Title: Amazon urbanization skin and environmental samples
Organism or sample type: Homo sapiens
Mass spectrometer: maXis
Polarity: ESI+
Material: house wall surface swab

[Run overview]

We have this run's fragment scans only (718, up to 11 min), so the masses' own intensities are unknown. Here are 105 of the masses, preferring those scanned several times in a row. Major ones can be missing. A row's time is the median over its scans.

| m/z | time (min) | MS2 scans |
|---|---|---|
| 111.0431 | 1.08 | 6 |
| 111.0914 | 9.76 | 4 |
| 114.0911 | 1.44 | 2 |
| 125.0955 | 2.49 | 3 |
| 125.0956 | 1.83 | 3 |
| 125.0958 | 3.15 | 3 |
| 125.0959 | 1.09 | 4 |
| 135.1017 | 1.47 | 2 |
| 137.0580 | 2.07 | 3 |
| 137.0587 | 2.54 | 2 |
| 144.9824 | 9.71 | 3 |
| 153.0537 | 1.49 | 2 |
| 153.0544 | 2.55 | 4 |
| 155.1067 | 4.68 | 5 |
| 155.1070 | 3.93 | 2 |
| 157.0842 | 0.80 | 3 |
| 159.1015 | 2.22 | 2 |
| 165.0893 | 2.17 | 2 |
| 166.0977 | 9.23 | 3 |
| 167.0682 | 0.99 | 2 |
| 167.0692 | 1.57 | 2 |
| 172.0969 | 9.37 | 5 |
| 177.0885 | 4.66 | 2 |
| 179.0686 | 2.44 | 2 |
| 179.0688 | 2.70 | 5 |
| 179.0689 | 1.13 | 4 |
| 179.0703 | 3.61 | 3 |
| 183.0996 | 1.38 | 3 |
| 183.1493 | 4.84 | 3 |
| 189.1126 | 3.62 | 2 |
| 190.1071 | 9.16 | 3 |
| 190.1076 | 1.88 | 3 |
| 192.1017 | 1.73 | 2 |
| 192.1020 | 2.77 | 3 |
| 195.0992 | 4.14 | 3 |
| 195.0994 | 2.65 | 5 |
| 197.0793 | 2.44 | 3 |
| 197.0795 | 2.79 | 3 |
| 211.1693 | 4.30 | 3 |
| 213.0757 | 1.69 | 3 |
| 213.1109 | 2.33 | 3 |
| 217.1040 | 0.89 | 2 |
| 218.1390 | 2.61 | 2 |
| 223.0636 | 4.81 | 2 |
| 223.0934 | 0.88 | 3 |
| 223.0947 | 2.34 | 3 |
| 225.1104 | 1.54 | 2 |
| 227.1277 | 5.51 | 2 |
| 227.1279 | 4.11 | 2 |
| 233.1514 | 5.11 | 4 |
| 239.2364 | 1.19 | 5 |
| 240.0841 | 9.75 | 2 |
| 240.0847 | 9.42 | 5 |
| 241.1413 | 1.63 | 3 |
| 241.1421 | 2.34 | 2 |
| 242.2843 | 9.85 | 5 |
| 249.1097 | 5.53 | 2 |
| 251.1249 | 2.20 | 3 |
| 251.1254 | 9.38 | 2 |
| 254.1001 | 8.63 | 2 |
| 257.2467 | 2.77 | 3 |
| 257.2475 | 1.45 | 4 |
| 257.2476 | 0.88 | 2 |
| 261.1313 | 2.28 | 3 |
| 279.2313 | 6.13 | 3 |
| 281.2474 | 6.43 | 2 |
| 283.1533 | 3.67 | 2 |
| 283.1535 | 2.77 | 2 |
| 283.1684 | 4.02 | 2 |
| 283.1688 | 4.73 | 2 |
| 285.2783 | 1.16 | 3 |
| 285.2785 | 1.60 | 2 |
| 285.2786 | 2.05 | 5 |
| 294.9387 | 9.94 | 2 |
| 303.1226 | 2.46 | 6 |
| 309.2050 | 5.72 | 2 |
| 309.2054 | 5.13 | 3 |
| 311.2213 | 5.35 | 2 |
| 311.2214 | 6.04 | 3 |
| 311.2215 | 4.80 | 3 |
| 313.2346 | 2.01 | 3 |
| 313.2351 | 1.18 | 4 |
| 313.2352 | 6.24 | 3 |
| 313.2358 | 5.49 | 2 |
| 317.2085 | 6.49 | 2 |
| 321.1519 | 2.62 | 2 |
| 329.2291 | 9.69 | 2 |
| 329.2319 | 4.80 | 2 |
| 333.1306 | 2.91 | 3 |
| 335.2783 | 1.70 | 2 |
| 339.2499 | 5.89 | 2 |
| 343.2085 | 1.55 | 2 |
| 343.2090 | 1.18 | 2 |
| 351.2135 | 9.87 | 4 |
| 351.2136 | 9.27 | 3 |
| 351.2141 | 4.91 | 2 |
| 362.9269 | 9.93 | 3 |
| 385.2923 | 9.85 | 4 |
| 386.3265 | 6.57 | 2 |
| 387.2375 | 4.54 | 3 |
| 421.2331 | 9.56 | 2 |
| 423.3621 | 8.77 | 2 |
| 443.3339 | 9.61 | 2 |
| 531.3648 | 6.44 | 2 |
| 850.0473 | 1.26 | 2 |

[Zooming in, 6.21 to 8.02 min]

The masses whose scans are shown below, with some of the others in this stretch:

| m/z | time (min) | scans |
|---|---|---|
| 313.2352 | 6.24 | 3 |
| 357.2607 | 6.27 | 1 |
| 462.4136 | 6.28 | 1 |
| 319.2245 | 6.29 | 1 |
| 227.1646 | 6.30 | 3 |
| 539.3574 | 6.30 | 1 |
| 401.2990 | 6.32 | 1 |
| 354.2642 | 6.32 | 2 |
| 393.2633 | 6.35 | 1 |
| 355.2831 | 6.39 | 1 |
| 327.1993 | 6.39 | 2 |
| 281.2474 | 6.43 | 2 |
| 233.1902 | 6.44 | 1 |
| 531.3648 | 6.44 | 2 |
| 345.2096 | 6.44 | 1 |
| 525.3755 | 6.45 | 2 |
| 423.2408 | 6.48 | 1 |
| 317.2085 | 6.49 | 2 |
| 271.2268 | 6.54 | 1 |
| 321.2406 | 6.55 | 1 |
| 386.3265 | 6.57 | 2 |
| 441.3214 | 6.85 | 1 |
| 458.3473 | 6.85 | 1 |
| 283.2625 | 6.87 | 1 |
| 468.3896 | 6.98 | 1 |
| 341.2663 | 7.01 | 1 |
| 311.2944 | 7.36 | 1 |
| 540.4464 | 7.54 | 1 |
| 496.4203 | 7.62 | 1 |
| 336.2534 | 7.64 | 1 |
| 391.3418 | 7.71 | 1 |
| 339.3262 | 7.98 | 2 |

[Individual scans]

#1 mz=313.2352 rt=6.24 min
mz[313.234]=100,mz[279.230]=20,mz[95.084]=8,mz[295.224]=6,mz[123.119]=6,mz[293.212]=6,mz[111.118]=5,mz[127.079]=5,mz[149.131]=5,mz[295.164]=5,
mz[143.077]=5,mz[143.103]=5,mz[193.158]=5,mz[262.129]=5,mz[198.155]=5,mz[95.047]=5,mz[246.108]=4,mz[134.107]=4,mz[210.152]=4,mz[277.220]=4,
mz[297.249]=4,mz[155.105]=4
Losses from the precursor: H2O to 295.224. Small ions: 111.118 C8H15+. Formula: undetermined. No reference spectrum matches.

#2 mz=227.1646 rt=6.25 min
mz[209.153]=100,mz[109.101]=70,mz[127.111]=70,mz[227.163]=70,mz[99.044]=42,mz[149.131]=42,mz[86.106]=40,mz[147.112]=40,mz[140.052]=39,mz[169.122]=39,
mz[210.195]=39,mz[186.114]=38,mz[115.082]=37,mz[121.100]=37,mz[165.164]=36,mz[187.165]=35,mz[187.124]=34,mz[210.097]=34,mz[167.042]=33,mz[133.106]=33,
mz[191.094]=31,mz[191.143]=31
Ion formula C13H23O3+; adduct and structure open. Much of the strong signal is not assigned to this ion.

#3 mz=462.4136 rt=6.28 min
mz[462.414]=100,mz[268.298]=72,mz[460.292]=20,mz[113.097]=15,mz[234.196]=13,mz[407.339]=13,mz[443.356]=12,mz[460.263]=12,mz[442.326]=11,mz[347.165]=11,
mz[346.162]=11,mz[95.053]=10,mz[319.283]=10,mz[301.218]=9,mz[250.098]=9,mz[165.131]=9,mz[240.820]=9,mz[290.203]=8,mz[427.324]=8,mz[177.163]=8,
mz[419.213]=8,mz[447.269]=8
Small ions: 113.097 C7H13O+. Formula candidates: C26H56NO5+, score 0.08. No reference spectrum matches.

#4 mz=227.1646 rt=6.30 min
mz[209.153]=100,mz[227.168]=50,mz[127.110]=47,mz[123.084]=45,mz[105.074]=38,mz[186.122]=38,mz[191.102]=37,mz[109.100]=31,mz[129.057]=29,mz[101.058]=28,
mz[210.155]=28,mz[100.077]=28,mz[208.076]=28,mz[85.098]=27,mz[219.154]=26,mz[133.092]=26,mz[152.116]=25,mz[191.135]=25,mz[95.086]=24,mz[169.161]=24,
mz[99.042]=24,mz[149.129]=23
Losses from the precursor: H2O to 209.153. Small ions: 95.086 C7H11+. Formula: undetermined. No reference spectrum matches.

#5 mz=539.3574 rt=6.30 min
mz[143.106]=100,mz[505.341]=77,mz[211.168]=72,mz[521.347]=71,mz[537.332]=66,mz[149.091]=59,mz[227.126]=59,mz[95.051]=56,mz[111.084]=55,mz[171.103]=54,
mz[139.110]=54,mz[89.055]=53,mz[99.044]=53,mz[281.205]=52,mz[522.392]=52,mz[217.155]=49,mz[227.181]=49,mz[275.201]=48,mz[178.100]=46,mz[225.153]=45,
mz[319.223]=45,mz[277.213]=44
Tentative composition C30H51O8+. Much of the strong signal is not assigned to this ion.

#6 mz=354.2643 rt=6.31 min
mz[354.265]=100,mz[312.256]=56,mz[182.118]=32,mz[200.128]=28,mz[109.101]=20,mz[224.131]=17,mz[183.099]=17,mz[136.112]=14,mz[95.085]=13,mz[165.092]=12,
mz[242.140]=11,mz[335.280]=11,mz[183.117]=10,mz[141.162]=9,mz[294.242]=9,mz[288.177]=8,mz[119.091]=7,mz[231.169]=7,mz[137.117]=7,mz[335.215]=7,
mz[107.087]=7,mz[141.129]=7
Ion formula C20H36NO4+; adduct and structure open.

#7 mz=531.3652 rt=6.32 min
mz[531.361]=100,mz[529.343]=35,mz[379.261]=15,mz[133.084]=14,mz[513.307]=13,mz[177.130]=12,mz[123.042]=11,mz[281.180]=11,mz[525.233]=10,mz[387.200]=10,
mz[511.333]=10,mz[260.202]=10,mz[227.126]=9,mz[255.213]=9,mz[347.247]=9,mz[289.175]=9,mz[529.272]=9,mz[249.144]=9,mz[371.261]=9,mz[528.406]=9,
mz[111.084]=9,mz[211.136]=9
Formula: undetermined. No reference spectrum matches.

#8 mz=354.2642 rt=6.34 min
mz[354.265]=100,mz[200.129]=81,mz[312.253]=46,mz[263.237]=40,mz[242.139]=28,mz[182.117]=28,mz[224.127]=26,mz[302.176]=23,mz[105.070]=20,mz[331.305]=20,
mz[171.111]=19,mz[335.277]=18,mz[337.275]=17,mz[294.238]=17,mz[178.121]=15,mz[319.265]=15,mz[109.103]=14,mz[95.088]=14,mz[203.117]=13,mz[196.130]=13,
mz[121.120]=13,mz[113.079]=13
Ion formula C20H36NO4+; adduct and structure open.

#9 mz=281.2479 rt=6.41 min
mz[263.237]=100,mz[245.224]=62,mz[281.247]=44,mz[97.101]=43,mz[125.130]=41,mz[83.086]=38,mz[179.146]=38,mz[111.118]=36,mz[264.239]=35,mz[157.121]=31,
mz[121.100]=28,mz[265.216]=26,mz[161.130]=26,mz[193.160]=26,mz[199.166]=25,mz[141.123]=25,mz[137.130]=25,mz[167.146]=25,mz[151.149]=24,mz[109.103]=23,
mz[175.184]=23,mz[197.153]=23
Ion formula C18H33O2+; adduct and structure open.

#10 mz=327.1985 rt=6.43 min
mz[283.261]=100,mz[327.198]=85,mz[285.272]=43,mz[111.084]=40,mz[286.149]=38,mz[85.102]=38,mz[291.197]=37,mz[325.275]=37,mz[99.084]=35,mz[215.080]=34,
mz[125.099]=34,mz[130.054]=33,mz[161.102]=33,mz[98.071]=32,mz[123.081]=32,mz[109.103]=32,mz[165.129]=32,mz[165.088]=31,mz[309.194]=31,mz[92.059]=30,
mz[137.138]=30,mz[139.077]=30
Small ions: 165.129 C11H17O+, 123.081 C8H11O+, 85.102 C6H13+. Formula: undetermined. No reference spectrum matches.

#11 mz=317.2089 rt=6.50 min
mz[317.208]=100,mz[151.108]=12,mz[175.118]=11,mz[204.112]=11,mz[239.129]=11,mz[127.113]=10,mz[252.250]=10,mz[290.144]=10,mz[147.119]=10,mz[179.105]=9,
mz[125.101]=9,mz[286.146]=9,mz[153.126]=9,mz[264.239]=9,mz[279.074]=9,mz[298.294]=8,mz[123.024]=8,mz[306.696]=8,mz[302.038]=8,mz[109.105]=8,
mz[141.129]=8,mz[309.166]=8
Ion formula C18H30NaO3+; adduct and structure open. This ion alone may not settle the call.

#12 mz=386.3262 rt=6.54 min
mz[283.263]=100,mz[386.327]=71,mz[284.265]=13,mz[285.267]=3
Tentative composition C22H44NO4+. This scan alone may not settle the call. Estimated probability 0.80.
Assigned peaks:
m/z 386.327 precursor
m/z 283.263 C18H35O2+

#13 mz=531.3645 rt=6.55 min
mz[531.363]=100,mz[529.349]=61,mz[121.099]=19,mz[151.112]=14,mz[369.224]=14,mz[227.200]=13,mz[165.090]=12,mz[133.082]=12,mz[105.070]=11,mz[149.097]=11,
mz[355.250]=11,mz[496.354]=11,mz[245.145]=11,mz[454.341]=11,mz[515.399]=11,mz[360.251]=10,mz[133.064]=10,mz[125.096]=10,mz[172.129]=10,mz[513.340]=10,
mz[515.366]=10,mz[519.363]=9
Small ions: 149.097 C10H13O+, 105.070 C8H9+. Formula: undetermined. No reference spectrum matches.

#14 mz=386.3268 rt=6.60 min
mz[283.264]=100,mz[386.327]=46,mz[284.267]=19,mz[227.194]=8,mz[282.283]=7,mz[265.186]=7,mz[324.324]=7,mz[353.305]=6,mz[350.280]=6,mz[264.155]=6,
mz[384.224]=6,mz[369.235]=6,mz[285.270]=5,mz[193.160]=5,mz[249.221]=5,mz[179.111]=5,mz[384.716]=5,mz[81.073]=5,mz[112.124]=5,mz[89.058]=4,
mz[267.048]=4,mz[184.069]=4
Tentative composition C22H44NO4+. Estimated probability 0.81.
Assigned peaks:
m/z 386.327 precursor
m/z 283.264 C18H35O2+

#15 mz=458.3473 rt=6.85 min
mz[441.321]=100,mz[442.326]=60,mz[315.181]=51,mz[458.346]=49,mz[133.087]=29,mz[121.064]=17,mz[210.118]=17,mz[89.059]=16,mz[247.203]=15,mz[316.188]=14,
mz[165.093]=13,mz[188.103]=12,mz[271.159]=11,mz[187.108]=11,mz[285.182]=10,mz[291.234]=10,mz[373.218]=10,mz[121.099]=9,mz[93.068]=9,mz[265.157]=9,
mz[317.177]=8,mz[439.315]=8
Tentative composition C25H48NO6+. This ion alone may not settle the call. Estimated probability 0.72.
Assigned peaks:
m/z 458.346 precursor
m/z 441.321 C25H45O6+ loss of NH3
m/z 315.181 C16H27O6+
m/z 121.064 C8H9O+

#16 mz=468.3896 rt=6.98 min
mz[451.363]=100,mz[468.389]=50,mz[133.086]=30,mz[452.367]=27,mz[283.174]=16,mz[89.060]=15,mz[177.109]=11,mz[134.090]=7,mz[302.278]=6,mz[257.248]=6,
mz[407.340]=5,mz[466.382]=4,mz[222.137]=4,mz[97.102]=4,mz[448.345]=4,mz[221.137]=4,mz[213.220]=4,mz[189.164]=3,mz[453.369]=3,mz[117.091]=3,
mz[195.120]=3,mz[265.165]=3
Tentatively Hexaethylene glycol monododecyl ether, CCCCCCCCCCCCOCCOCCOCCOCCOCCOCCO or a related isomer (C24H50O7, [M+NH4]+). Estimated probability 0.67. Class: Organooxygen compounds.
Assigned peaks:
m/z 468.389 precursor
m/z 451.363 C24H51O7+ loss of NH3
m/z 407.340 C22H47O6+ loss of C2H7NO
m/z 283.174 C12H27O7+
m/z 257.248 C16H33O2+

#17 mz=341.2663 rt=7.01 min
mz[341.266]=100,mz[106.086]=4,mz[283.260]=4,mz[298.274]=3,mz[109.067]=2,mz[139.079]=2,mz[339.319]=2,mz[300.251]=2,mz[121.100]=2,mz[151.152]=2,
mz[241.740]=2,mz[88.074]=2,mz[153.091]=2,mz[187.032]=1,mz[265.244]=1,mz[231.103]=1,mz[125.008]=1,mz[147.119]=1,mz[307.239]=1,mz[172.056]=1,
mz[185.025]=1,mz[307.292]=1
Ion formula C18H38NaO4+; adduct and structure open. This ion alone may not settle the call.

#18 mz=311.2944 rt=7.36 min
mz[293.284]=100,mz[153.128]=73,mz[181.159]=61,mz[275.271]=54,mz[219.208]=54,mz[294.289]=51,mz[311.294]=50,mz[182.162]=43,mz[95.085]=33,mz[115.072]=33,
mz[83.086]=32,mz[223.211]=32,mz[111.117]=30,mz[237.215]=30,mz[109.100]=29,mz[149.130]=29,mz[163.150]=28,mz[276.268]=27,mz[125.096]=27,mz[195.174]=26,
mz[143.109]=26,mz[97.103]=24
Ion formula C20H39O2+; adduct and structure open.

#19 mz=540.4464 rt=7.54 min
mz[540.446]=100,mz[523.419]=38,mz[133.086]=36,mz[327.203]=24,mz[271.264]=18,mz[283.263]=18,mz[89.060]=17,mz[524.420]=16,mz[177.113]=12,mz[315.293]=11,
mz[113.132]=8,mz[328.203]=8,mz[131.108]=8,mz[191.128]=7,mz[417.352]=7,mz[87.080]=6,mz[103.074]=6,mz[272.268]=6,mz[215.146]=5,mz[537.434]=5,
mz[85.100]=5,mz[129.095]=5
C28H62NO8+; most likely C28H58O8 as [M+NH4]+. No structure assigned. Estimated probability 0.74. Class: Organooxygen compounds.
Candidates for C28H58O8 [M+NH4]+, with the chance of each:
CCCCCCCCCCCCCCOCCOCCOCCOCCOCCOCCOCCO 0.38
not listed 0.62
Assigned peaks:
m/z 540.446 precursor
m/z 523.419 C28H59O8+ loss of NH3
m/z 327.203 C14H31O8+
m/z 283.263 C18H35O2+
m/z 271.264 C17H35O2+
m/z 191.128 C9H19O4+
m/z 131.108 C7H15O2+
m/z 113.132 C8H17+
m/z 87.080 C5H11O+
m/z 85.100 C6H13+

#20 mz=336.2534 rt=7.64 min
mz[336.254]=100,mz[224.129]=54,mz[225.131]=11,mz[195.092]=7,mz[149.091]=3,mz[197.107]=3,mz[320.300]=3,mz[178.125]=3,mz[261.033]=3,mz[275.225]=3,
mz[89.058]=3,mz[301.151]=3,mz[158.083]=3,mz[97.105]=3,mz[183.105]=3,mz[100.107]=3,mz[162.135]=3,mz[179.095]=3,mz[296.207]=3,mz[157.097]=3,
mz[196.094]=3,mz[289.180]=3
C20H34NO3+; most likely C20H33NO3 as [M+H]+. No structure assigned. Estimated probability 0.80.
Assigned peaks:
m/z 336.254 precursor
m/z 224.129 C12H18NO3+

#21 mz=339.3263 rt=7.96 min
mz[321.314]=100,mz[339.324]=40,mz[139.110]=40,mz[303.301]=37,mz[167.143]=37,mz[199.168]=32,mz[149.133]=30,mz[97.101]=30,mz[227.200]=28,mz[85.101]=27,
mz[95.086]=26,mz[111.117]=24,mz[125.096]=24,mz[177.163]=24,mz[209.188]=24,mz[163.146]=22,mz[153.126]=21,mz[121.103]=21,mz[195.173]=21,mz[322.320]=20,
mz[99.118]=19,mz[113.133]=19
C22H43O2+; most likely C22H42O2 as [M+H]+. No structure assigned. Estimated probability 0.84. Class: Fatty Acyls.
Assigned peaks:
m/z 339.324 precursor
m/z 321.314 C22H41O+ loss of H2O
m/z 227.200 C14H27O2+
m/z 209.188 C14H25O+
m/z 199.168 C12H23O2+
m/z 195.173 C13H23O+
m/z 177.163 C13H21+
m/z 167.143 C11H19O+
m/z 149.133 C11H17+
m/z 125.096 C8H13O+
m/z 113.133 C8H17+
m/z 111.117 C8H15+
m/z 97.101 C7H13+
m/z 95.086 C7H11+
m/z 85.101 C6H13+

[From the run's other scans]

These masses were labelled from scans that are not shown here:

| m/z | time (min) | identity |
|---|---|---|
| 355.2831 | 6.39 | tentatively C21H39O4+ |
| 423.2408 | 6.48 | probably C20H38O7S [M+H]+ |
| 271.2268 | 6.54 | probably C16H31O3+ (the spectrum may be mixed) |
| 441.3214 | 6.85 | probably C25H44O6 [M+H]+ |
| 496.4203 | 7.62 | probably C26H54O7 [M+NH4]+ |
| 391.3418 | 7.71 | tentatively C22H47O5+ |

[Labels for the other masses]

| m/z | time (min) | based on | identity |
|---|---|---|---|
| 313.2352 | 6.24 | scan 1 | unassigned |
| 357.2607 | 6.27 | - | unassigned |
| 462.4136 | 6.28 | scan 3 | unassigned |
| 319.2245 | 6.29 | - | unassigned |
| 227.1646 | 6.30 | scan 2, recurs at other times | probably C13H23O3+ (the spectrum may be mixed) (perhaps background, or a peak's tail) |
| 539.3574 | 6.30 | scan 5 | tentatively C30H51O8+ (the spectrum may be mixed) |
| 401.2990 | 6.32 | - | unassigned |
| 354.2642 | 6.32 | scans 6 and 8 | probably C20H36NO4+ |
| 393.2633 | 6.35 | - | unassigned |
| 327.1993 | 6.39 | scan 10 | unassigned |
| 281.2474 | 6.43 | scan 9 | probably C18H33O2+ |
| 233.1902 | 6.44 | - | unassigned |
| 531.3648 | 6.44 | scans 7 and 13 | unassigned |
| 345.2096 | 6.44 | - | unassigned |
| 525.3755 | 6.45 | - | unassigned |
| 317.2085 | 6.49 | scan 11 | probably C18H30NaO3+ |
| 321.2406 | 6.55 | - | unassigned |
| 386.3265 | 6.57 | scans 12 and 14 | tentatively C22H44NO4+ |
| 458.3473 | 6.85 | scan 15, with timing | probably [M+NH4]+ of the molecule that gives 441.3214 (C25H44O6) |
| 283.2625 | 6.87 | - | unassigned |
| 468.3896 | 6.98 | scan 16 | tentatively Hexaethylene glycol monododecyl ether or an isomer, C24H50O7 [M+NH4]+, usually a lab contaminant |
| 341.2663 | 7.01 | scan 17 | probably C18H38NaO4+ |
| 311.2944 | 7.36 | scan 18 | probably C20H39O2+ |
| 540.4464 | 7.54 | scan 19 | probably C28H58O8 [M+NH4]+ |
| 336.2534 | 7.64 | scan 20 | probably C20H33NO3 [M+H]+ |
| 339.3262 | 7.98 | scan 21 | probably C22H42O2 [M+H]+ |

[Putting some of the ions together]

- At 6.85 min, 2 masses probably come from one molecule, C25H44O6: 441.3214 [M+H]+ and 458.3473 [M+NH4]+.